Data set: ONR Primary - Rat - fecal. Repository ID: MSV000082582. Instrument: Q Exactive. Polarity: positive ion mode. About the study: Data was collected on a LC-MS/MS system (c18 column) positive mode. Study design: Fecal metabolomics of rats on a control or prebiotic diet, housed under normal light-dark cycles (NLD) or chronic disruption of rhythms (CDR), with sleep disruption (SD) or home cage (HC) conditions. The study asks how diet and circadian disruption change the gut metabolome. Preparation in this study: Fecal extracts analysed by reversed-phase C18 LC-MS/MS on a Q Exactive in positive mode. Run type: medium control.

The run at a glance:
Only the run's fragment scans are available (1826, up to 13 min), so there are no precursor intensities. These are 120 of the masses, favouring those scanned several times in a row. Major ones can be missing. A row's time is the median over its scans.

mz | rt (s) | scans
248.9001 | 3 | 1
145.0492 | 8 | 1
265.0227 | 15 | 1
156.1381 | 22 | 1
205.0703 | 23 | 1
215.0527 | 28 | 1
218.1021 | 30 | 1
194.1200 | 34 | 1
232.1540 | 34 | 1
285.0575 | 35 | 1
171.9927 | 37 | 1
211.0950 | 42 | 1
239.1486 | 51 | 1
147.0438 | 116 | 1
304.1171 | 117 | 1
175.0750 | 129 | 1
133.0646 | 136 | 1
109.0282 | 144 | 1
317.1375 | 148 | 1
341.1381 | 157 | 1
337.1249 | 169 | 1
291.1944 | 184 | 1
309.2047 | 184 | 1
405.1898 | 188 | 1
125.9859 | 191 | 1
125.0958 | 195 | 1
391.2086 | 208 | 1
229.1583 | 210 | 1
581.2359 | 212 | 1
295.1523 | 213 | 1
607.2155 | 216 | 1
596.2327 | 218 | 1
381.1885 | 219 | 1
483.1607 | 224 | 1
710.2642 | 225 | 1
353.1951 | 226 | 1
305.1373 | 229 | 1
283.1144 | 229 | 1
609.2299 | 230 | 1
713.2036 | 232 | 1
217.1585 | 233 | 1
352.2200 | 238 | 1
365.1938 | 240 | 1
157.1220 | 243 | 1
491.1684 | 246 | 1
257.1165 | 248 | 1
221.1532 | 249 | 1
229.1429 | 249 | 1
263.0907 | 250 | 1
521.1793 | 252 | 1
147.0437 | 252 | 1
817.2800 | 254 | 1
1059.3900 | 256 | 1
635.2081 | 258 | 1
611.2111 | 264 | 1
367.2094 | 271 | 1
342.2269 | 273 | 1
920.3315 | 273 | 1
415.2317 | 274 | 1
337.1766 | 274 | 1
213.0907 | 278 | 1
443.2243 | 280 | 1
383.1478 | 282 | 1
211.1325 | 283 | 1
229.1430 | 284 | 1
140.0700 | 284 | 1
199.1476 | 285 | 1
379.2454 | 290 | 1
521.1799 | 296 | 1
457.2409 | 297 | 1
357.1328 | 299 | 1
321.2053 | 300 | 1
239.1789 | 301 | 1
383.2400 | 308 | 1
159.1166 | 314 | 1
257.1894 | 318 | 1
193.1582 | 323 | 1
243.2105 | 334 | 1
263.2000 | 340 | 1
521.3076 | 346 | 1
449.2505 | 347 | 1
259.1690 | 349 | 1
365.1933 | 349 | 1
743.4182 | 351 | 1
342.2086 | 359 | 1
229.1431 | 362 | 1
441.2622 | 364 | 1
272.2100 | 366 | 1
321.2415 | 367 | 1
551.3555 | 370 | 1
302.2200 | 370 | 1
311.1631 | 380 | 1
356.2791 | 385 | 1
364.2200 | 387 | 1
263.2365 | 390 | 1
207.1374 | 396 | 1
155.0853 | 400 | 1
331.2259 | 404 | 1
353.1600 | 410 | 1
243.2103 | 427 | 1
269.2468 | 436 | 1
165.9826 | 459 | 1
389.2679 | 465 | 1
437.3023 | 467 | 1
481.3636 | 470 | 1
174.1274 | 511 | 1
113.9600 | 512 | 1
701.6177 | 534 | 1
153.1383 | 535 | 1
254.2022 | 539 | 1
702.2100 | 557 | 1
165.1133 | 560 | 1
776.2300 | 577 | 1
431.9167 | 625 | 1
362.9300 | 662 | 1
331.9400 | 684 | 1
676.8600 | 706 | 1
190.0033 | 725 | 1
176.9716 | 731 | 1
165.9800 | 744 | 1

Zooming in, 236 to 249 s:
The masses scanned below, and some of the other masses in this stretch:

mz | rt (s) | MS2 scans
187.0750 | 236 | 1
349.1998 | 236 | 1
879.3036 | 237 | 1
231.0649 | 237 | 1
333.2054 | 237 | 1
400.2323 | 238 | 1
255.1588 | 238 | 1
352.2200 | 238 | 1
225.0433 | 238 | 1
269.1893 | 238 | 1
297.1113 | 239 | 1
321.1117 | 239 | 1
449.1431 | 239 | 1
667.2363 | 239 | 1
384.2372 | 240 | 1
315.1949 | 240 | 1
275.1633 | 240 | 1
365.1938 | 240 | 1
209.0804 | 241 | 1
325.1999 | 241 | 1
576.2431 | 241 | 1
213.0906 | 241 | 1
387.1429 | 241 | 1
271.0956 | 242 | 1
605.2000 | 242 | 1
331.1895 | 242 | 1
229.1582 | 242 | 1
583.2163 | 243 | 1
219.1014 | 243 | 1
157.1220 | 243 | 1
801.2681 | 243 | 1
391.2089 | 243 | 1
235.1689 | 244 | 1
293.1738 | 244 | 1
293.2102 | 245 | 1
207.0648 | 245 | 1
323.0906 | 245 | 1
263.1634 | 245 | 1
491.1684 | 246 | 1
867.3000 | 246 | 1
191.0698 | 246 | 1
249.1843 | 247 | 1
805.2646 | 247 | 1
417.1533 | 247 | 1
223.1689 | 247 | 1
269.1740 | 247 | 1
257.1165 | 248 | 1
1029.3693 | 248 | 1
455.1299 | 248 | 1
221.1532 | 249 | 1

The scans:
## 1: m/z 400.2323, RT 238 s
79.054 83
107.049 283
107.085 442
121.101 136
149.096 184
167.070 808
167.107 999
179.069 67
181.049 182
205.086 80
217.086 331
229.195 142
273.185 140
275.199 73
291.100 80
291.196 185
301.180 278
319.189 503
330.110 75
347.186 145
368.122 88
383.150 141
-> C20H34NO7+; most likely C20H30O7 as [M+NH4]+. No structure assigned.
Peaks:
m/z 79.054 C6H7+
m/z 107.049 C7H7O+
m/z 107.085 C8H11+
m/z 121.101 C9H13+
m/z 149.096 C10H13O+
m/z 167.070 C9H11O3+
m/z 167.107 C10H15O2+
m/z 179.069 C10H11O3+
m/z 181.049 C9H9O4+
m/z 205.086 C12H13O3+
m/z 217.086 C13H13O3+
m/z 229.195 C17H25+
m/z 273.185 C18H25O2+
m/z 291.196 C18H27O3+
m/z 301.180 C19H25O3+
m/z 319.189 C19H27O4+

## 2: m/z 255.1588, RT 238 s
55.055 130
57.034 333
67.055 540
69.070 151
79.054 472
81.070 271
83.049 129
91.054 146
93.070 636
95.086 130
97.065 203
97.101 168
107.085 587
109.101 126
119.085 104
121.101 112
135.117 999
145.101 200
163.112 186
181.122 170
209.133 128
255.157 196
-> C14H23O4+; most likely C14H22O4 as [M+H]+. No structure assigned.
Peaks:
m/z 55.055 C4H7+
m/z 57.034 C3H5O+
m/z 67.055 C5H7+
m/z 69.070 C5H9+
m/z 79.054 C6H7+
m/z 81.070 C6H9+
m/z 83.049 C5H7O+
m/z 91.054 C7H7+
m/z 93.070 C7H9+
m/z 95.086 C7H11+
m/z 97.065 C6H9O+
m/z 97.101 C7H13+
m/z 107.085 C8H11+
m/z 109.101 C8H13+
m/z 119.085 C9H11+
m/z 121.101 C9H13+
m/z 135.117 C10H15+
m/z 145.101 C11H13+
m/z 163.112 C11H15O+
m/z 181.122 C11H17O2+
m/z 255.157 precursor

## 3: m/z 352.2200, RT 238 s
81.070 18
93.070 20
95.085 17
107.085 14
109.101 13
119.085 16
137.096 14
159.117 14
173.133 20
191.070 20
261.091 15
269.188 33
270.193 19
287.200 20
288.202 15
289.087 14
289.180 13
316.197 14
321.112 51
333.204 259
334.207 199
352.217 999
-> Low-mass fragments fit 137.096 C9H13O+, 119.085 C9H11+, 107.085 C8H11+, 95.085 C7H11+, 93.070 C7H9+, 81.070 C6H9+.

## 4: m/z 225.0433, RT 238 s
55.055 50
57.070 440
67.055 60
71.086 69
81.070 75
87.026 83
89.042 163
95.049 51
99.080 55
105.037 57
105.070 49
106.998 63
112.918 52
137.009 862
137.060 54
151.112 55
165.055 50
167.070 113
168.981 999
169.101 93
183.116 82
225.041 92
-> Ion formula probably C8H17OS3+.
Peaks:
m/z 55.055 C4H7+
m/z 57.070 C4H9+
m/z 67.055 C5H7+
m/z 71.086 C5H11+
m/z 81.070 C6H9+
m/z 87.026 C4H7S+
m/z 89.042 C4H9S+
m/z 95.049 C6H7O+
m/z 99.080 C6H11O+
m/z 105.037 C4H9OS+
m/z 105.070 C8H9+
m/z 106.998 C3H7S2+
m/z 137.009 C4H9OS2+
m/z 168.981 C4H9OS3+
m/z 225.041 precursor
Structure candidates for C8H16OS3 [M+H]+, most likely first:
0.08 CC1(C)CS(=O)CC(C)(C)SS1 (in silico)
0.05 Foetisulfide A, CCC(C)SSCC=C[S+](C)[O-]
0.04 CC1(C)CS(=O)C(C)(C)CSS1 (in silico)
0.03 CC1(C)CSSCC(C)(C)S1=O (in silico)
0.80 not listed

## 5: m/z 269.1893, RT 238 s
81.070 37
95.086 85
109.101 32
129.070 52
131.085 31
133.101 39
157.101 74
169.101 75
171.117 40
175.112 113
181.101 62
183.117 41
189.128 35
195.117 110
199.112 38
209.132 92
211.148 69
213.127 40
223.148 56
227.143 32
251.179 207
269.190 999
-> Composition C19H25O+; not identified further.
Peaks:
m/z 81.070 C6H9+
m/z 95.086 C7H11+
m/z 109.101 C8H13+
m/z 129.070 C10H9+
m/z 131.085 C10H11+
m/z 133.101 C10H13+
m/z 157.101 C12H13+
m/z 169.101 C13H13+
m/z 171.117 C13H15+
m/z 175.112 C12H15O+
m/z 181.101 C14H13+
m/z 183.117 C14H15+
m/z 189.128 C13H17O+
m/z 195.117 C15H15+
m/z 199.112 C14H15O+
m/z 209.132 C16H17+
m/z 211.148 C16H19+
m/z 213.127 C15H17O+
m/z 223.148 C17H19+
m/z 227.143 C16H19O+
m/z 251.179 C19H23+
m/z 269.190 precursor

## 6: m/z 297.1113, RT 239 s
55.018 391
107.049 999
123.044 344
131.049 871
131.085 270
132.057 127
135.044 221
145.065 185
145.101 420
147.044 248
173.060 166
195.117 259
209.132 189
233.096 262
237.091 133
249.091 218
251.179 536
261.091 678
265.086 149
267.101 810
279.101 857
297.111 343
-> Composition C18H17O4+; not identified further.
Peaks:
m/z 55.018 C3H3O+
m/z 107.049 C7H7O+
m/z 123.044 C7H7O2+
m/z 131.049 C9H7O+
m/z 131.085 C10H11+
m/z 132.057 C9H8O+•
m/z 135.044 C8H7O2+
m/z 145.065 C10H9O+
m/z 145.101 C11H13+
m/z 147.044 C9H7O2+
m/z 173.060 C11H9O2+
m/z 195.117 C15H15+
m/z 209.132 C16H17+
m/z 233.096 C17H13O+
m/z 237.091 C16H13O2+
m/z 249.091 C17H13O2+
m/z 261.091 C18H13O2+
m/z 265.086 C17H13O3+
m/z 267.101 C17H15O3+
m/z 279.101 C18H15O3+
m/z 297.111 precursor

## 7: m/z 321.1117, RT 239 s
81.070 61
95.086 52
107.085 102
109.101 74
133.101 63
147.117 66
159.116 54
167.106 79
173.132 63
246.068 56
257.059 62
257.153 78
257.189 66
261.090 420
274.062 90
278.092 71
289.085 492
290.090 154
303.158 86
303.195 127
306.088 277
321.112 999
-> Composition C20H17O4+; not identified further.
Peaks:
m/z 81.070 C6H9+
m/z 107.085 C8H11+
m/z 246.068 C17H10O2+•
m/z 261.090 C18H13O2+
m/z 274.062 C18H10O3+•
m/z 289.085 C19H13O3+
m/z 306.088 C19H14O4+•
m/z 321.112 precursor

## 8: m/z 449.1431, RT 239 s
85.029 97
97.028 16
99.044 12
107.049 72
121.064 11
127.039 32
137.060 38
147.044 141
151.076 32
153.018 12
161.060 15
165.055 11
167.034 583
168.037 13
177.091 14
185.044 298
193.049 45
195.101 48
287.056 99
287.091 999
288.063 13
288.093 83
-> Level 3: related to the [M+H]+ ion of naringenin-7-O-glucoside, O=C1CC(c2ccc(O)cc2)Oc2cc(OC3OC(CO)C(O)C(O)C3O)cc(O)c21, with +CH2 (+14.0157 Da). So [M+H]+ of C22H24O10. Suggests one more CH2 (methylated form or homolog). The formula is firmer than the structure.
Peaks:
m/z 85.029 C4H5O2+
m/z 97.028 C5H5O2+
m/z 99.044 C5H7O2+
m/z 107.049 C7H7O+
m/z 121.064 C8H9O+
m/z 137.060 C8H9O2+
m/z 147.044 C9H7O2+
m/z 153.018 C7H5O4+
m/z 161.060 C10H9O2+
m/z 165.055 C9H9O3+
m/z 167.034 C8H7O4+
m/z 185.044 C8H9O5+
m/z 193.049 C10H9O4+
m/z 287.091 C16H15O5+

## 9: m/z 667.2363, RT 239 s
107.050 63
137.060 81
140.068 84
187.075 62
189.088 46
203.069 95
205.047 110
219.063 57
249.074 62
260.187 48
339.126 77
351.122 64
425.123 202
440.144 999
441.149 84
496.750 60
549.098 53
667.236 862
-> C33H40NaO13+; most likely C33H40O13 as [M+Na]+. No structure assigned. Likely class: Furanoid lignans. This scan alone may not settle the call.
Peaks:
m/z 107.050 C7H7O+
m/z 137.060 C8H9O2+
m/z 187.075 C12H11O2+
m/z 189.088 C10H14NaO2+
m/z 203.069 C10H12NaO3+
m/z 205.047 C9H10NaO4+
m/z 219.063 C10H12NaO4+
m/z 249.074 C11H14NaO5+
m/z 339.126 C11H24NaO10+
m/z 351.122 C21H19O5+
m/z 425.123 C23H21O8+
m/z 440.144 C22H25NaO8+•
m/z 667.236 precursor
Structure candidates for C33H40O13 [M+Na]+, most likely first:
0.26 COc1cc(C(O)C(CO)Oc2c(OC)cc(C3OCC4C(c5cc(OC)c(O)c(OC)c5)OCC34)cc2OC)cc(OC)c1O
0.17 COc1cc(C2OCC3C(c4cc(OC)c(OC(CO)C(O)c5ccc(OC)c(O)c5OC)c(OC)c4)OCC23)cc(OC)c1O
0.57 not listed

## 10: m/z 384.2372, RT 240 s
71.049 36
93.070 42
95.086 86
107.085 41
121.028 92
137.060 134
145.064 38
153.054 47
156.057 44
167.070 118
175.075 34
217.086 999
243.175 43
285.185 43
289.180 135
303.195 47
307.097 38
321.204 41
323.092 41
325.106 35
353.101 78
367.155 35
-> Ion formula probably C20H34NO6+. Some main peaks are unassigned, so the spectrum may be mixed.

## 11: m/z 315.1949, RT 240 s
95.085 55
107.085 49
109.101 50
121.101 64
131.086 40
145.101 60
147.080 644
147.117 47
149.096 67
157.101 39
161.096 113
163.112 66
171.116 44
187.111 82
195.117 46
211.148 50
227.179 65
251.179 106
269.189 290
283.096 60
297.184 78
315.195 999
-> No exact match. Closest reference: 7-hydroxy-1,4a-dimethyl-9-oxo-7-propan-2-yl-2,3,4,4b,5,6,10,10a-octahydrophenanthrene-1-carboxylic acid, CC(C)C1(O)C=C2C(=O)CC3C(C)(C(=O)O)CCCC3(C)C2CC1 ([M+H-H2O]+ 317.2111), shifted by -2.0157 (-H2). That gives C20H27O3+. The formula is firmer than the structure.
Peaks:
m/z 95.085 C7H11+
m/z 107.085 C8H11+
m/z 109.101 C8H13+
m/z 121.101 C9H13+
m/z 131.086 C10H11+
m/z 145.101 C11H13+
m/z 147.080 C10H11O+
m/z 147.117 C11H15+
m/z 149.096 C10H13O+
m/z 157.101 C12H13+
m/z 161.096 C11H13O+
m/z 163.112 C11H15O+
m/z 171.116 C13H15+
m/z 187.111 C13H15O+
m/z 195.117 C15H15+
m/z 211.148 C16H19+
m/z 227.179 C17H23+
m/z 251.179 C19H23+
m/z 269.189 C19H25O+
m/z 297.184 C20H25O2+
m/z 315.195 precursor

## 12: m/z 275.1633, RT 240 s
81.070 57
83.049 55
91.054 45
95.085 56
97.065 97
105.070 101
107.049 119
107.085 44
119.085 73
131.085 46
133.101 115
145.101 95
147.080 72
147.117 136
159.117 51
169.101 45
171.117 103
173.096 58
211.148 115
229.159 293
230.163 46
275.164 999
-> [M+H]+ of C17H22O3; a weak lead is CC12CCCC3(OC1=O)C2CC=C1CC(=O)CCC13C or something close to it.
Peaks:
m/z 81.070 C6H9+
m/z 83.049 C5H7O+
m/z 91.054 C7H7+
m/z 95.085 C7H11+
m/z 97.065 C6H9O+
m/z 105.070 C8H9+
m/z 107.049 C7H7O+
m/z 107.085 C8H11+
m/z 119.085 C9H11+
m/z 131.085 C10H11+
m/z 133.101 C10H13+
m/z 145.101 C11H13+
m/z 147.080 C10H11O+
m/z 147.117 C11H15+
m/z 159.117 C12H15+
m/z 169.101 C13H13+
m/z 171.117 C13H15+
m/z 173.096 C12H13O+
m/z 211.148 C16H19+
m/z 229.159 C16H21O+
m/z 275.164 precursor
Structure candidates for C17H22O3 [M+H]+, most likely first:
0.41 CC12CCCC3(OC1=O)C2CC=C1CC(=O)CCC13C
0.07 CC12CCC(=O)C=C1CCC1C2=CCCC1(C)C(=O)O
0.06 CC1(C(=O)O)CCCC2(C)C3=CC(=O)CCC3=CCC12
0.03 CC12CCC3C4COC(=O)C=C4CCC3C1CCC2=O
0.43 not listed

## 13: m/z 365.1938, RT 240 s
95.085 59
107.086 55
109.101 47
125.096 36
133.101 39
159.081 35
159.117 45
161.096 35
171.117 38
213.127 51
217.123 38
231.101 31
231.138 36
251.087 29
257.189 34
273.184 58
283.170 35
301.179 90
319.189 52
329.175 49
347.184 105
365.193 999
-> Ion formula probably C20H29O6+.
Peaks:
m/z 95.085 C7H11+
m/z 107.086 C8H11+
m/z 109.101 C8H13+
m/z 125.096 C8H13O+
m/z 133.101 C10H13+
m/z 159.081 C11H11O+
m/z 159.117 C12H15+
m/z 161.096 C11H13O+
m/z 171.117 C13H15+
m/z 213.127 C15H17O+
m/z 217.123 C14H17O2+
m/z 231.101 C14H15O3+
m/z 231.138 C15H19O2+
m/z 257.189 C18H25O+
m/z 273.184 C18H25O2+
m/z 283.170 C19H23O2+
m/z 301.179 C19H25O3+
m/z 319.189 C19H27O4+
m/z 329.175 C20H25O4+
m/z 347.184 C20H27O5+
m/z 365.193 precursor

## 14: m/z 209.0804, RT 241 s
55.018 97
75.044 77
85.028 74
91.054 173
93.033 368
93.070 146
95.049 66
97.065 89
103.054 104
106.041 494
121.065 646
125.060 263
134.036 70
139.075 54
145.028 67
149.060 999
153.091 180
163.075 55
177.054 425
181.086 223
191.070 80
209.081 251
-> Composition C11H13O4+; not identified further.
Peaks:
m/z 55.018 C3H3O+
m/z 75.044 C3H7O2+
m/z 85.028 C4H5O2+
m/z 91.054 C7H7+
m/z 93.033 C6H5O+
m/z 93.070 C7H9+
m/z 95.049 C6H7O+
m/z 97.065 C6H9O+
m/z 103.054 C8H7+
m/z 106.041 C7H6O+•
m/z 121.065 C8H9O+
m/z 125.060 C7H9O2+
m/z 139.075 C8H11O2+
m/z 145.028 C9H5O2+
m/z 149.060 C9H9O2+
m/z 153.091 C9H13O2+
m/z 163.075 C10H11O2+
m/z 177.054 C10H9O3+
m/z 181.086 C10H13O3+
m/z 191.070 C11H11O3+
m/z 209.081 precursor

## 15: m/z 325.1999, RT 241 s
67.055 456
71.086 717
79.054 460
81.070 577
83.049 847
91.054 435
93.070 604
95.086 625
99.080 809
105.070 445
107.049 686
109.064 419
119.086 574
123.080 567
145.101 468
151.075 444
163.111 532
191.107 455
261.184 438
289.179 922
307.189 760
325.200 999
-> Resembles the [M+H-H2O]+ spectrum of FA 18:2;O3 (m/z 311.2217); the precursor differs by +O -H2. Ion formula C18H29O5+. The link is tentative.
Peaks:
m/z 67.055 C5H7+
m/z 79.054 C6H7+
m/z 81.070 C6H9+
m/z 83.049 C5H7O+
m/z 91.054 C7H7+
m/z 93.070 C7H9+
m/z 95.086 C7H11+
m/z 105.070 C8H9+
m/z 107.049 C7H7O+
m/z 109.064 C7H9O+
m/z 119.086 C9H11+
m/z 123.080 C8H11O+
m/z 145.101 C11H13+
m/z 151.075 C9H11O2+
m/z 163.111 C11H15O+
m/z 191.107 C12H15O2+
m/z 289.179 C18H25O3+
m/z 325.200 precursor

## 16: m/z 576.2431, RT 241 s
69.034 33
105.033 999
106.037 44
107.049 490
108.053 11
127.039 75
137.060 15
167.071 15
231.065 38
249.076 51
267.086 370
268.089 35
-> Ion formula probably C29H38NO11+.
Peaks:
m/z 105.033 C7H5O+
m/z 107.049 C7H7O+
m/z 127.039 C6H7O3+
m/z 249.076 C13H13O5+
m/z 267.086 C13H15O6+

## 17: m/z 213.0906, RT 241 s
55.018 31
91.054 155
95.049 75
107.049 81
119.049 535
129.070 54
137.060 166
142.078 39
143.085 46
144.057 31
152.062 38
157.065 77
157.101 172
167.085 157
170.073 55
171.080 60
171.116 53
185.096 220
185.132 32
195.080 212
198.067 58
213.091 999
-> Composition C14H13O2+; not identified further.
Peaks:
m/z 55.018 C3H3O+
m/z 91.054 C7H7+
m/z 95.049 C6H7O+
m/z 107.049 C7H7O+
m/z 119.049 C8H7O+
m/z 129.070 C10H9+
m/z 137.060 C8H9O2+
m/z 143.085 C11H11+
m/z 157.065 C11H9O+
m/z 157.101 C12H13+
m/z 167.085 C13H11+
m/z 170.073 C12H10O+•
m/z 171.080 C12H11O+
m/z 185.096 C13H13O+
m/z 195.080 C14H11O+
m/z 198.067 C13H10O2+•
m/z 213.091 precursor

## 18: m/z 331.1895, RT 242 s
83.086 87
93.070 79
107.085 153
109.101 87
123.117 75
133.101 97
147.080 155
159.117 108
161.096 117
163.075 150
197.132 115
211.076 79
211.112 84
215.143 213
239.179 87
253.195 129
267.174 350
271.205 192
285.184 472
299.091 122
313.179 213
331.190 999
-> Composition C20H27O4+; not identified further.
Peaks:
m/z 83.086 C6H11+
m/z 93.070 C7H9+
m/z 107.085 C8H11+
m/z 109.101 C8H13+
m/z 123.117 C9H15+
m/z 133.101 C10H13+
m/z 147.080 C10H11O+
m/z 159.117 C12H15+
m/z 161.096 C11H13O+
m/z 163.075 C10H11O2+
m/z 197.132 C15H17+
m/z 211.112 C15H15O+
m/z 215.143 C15H19O+
m/z 239.179 C18H23+
m/z 253.195 C19H25+
m/z 267.174 C19H23O+
m/z 285.184 C19H25O2+
m/z 313.179 C20H25O3+
m/z 331.190 precursor

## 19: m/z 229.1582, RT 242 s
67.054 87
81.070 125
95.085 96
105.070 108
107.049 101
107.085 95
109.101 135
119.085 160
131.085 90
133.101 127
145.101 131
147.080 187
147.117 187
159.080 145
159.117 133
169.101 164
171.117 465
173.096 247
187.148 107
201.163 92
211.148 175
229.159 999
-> Composition C16H21O+; not identified further.
Peaks:
m/z 67.054 C5H7+
m/z 81.070 C6H9+
m/z 95.085 C7H11+
m/z 105.070 C8H9+
m/z 107.049 C7H7O+
m/z 107.085 C8H11+
m/z 109.101 C8H13+
m/z 119.085 C9H11+
m/z 131.085 C10H11+
m/z 133.101 C10H13+
m/z 145.101 C11H13+
m/z 147.080 C10H11O+
m/z 147.117 C11H15+
m/z 159.080 C11H11O+
m/z 159.117 C12H15+
m/z 169.101 C13H13+
m/z 171.117 C13H15+
m/z 173.096 C12H13O+
m/z 187.148 C14H19+
m/z 201.163 C15H21+
m/z 211.148 C16H19+
m/z 229.159 precursor

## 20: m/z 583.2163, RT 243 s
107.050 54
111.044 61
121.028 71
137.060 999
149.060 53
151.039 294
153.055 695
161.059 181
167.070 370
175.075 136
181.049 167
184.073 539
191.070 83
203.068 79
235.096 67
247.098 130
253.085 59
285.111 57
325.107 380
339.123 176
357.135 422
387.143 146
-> Low-mass fragments fit 153.055 C8H9O3+, 111.044 C6H7O2+, 107.050 C7H7O+.

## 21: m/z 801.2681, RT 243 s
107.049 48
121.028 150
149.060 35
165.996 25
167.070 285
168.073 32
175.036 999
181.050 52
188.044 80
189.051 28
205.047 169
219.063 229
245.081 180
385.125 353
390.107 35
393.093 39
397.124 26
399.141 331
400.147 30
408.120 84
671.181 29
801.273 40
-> Tentatively COc1cc(C(O)C(CO)Oc2ccc(C(O)C(CO)Oc3c(OC)cc(C4Oc5c(OC)cc(C=CC=O)cc5C4CO)cc3OC)cc2OC)ccc1O (C41H46O15, [M+Na]+).
Peaks:
m/z 107.049 C7H7O+
m/z 121.028 C7H5O2+
m/z 167.070 C9H11O3+
m/z 175.036 C8H8NaO3+
m/z 181.050 C9H9O4+
m/z 205.047 C9H10NaO4+
m/z 219.063 C10H12NaO4+
m/z 245.081 C14H13O4+
m/z 385.125 C19H22NaO7+
m/z 399.141 C20H24NaO7+
m/z 801.273 precursor
Structure candidates for C41H46O15 [M+Na]+, most likely first:
0.63 COc1cc(C(O)C(CO)Oc2ccc(C(O)C(CO)Oc3c(OC)cc(C4Oc5c(OC)cc(C=CC=O)cc5C4CO)cc3OC)cc2OC)ccc1O
0.37 not listed

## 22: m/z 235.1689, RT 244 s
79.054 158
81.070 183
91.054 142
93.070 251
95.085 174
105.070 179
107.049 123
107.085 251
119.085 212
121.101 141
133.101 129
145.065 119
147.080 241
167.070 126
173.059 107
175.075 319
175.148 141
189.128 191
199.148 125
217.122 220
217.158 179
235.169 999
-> Composition C15H23O2+; not identified further.
Peaks:
m/z 79.054 C6H7+
m/z 81.070 C6H9+
m/z 91.054 C7H7+
m/z 93.070 C7H9+
m/z 95.085 C7H11+
m/z 105.070 C8H9+
m/z 107.049 C7H7O+
m/z 107.085 C8H11+
m/z 119.085 C9H11+
m/z 121.101 C9H13+
m/z 133.101 C10H13+
m/z 147.080 C10H11O+
m/z 175.148 C13H19+
m/z 189.128 C13H17O+
m/z 199.148 C15H19+
m/z 235.169 precursor

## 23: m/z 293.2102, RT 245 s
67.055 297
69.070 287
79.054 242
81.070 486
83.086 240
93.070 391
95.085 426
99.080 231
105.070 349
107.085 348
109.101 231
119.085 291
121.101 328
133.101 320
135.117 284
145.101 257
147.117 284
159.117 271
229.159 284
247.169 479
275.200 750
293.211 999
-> Composition C18H29O3+; not identified further.
Peaks:
m/z 67.055 C5H7+
m/z 69.070 C5H9+
m/z 79.054 C6H7+
m/z 81.070 C6H9+
m/z 83.086 C6H11+
m/z 93.070 C7H9+
m/z 95.085 C7H11+
m/z 99.080 C6H11O+
m/z 105.070 C8H9+
m/z 107.085 C8H11+
m/z 109.101 C8H13+
m/z 119.085 C9H11+
m/z 121.101 C9H13+
m/z 133.101 C10H13+
m/z 135.117 C10H15+
m/z 145.101 C11H13+
m/z 147.117 C11H15+
m/z 159.117 C12H15+
m/z 229.159 C16H21O+
m/z 247.169 C16H23O2+
m/z 275.200 C18H27O2+
m/z 293.211 precursor

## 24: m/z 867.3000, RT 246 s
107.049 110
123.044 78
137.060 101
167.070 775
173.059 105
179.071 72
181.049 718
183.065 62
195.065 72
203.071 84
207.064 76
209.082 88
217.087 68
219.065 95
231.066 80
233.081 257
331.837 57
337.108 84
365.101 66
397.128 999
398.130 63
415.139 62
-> Low-mass fragments fit 137.060 C8H9O2+, 123.044 C7H7O2+, 107.049 C7H7O+.

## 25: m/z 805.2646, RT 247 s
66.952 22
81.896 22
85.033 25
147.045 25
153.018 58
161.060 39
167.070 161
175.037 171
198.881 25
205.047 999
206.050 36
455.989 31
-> C40H46NaO16+; most likely C40H46O16 as [M+Na]+. No structure assigned. Another ion of the same compound would help confirm this.
Peaks:
m/z 153.018 C7H5O4+
m/z 167.070 C9H11O3+
m/z 175.037 C8H8NaO3+
m/z 205.047 C9H10NaO4+

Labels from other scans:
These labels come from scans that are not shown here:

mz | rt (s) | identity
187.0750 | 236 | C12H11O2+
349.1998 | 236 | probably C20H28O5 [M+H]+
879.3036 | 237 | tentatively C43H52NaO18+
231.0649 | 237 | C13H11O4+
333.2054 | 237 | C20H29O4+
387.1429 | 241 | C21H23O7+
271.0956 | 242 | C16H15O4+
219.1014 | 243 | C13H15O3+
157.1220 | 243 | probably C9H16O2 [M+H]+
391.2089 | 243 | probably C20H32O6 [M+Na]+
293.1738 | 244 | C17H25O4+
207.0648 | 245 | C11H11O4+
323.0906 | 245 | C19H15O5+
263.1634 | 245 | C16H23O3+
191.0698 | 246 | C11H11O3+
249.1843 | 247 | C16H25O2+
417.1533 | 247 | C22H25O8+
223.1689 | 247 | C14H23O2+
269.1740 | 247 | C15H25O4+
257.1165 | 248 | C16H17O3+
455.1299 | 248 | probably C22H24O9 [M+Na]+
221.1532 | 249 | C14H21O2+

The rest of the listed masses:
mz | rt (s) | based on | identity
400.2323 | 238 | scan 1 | probably C20H30O7 [M+NH4]+
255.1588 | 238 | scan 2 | probably C14H22O4 [M+H]+
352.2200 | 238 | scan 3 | unassigned
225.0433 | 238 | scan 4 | tentatively C8H17OS3+
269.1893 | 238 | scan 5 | C19H25O+
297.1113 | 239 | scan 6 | C18H17O4+
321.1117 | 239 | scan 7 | C20H17O4+
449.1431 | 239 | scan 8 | probably C22H24O10 [M+H]+
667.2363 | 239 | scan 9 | probably C33H40O13 [M+Na]+
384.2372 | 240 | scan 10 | tentatively C20H34NO6+ (the spectrum may be mixed)
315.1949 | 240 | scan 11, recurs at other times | C20H27O3+ (perhaps background, or a peak's tail)
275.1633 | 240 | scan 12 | tentatively CC12CCCC3(OC1=O)C2CC=C1CC(=O)CCC13C or an isomer, C17H22O3 [M+H]+
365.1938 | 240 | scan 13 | tentatively C20H29O6+
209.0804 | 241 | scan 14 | C11H13O4+
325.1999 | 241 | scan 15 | C18H29O5+
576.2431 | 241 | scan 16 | tentatively C29H38NO11+
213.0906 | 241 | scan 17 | C14H13O2+
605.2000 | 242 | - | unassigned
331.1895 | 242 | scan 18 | C20H27O4+
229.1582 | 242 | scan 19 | C16H21O+
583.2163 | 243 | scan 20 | unassigned
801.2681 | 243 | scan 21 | tentatively COc1cc(C(O)C(CO)Oc2ccc(C(O)C(CO)Oc3c(OC)cc(C4Oc5c(OC)cc(C=CC=O)cc5C4CO)cc3OC)cc2OC)ccc1O, C41H46O15 [M+Na]+
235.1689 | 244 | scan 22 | C15H23O2+
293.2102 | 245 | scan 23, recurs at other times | C18H29O3+ (perhaps background, or a peak's tail)
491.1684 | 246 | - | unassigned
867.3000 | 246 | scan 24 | unassigned
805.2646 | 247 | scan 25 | probably C40H46O16 [M+Na]+
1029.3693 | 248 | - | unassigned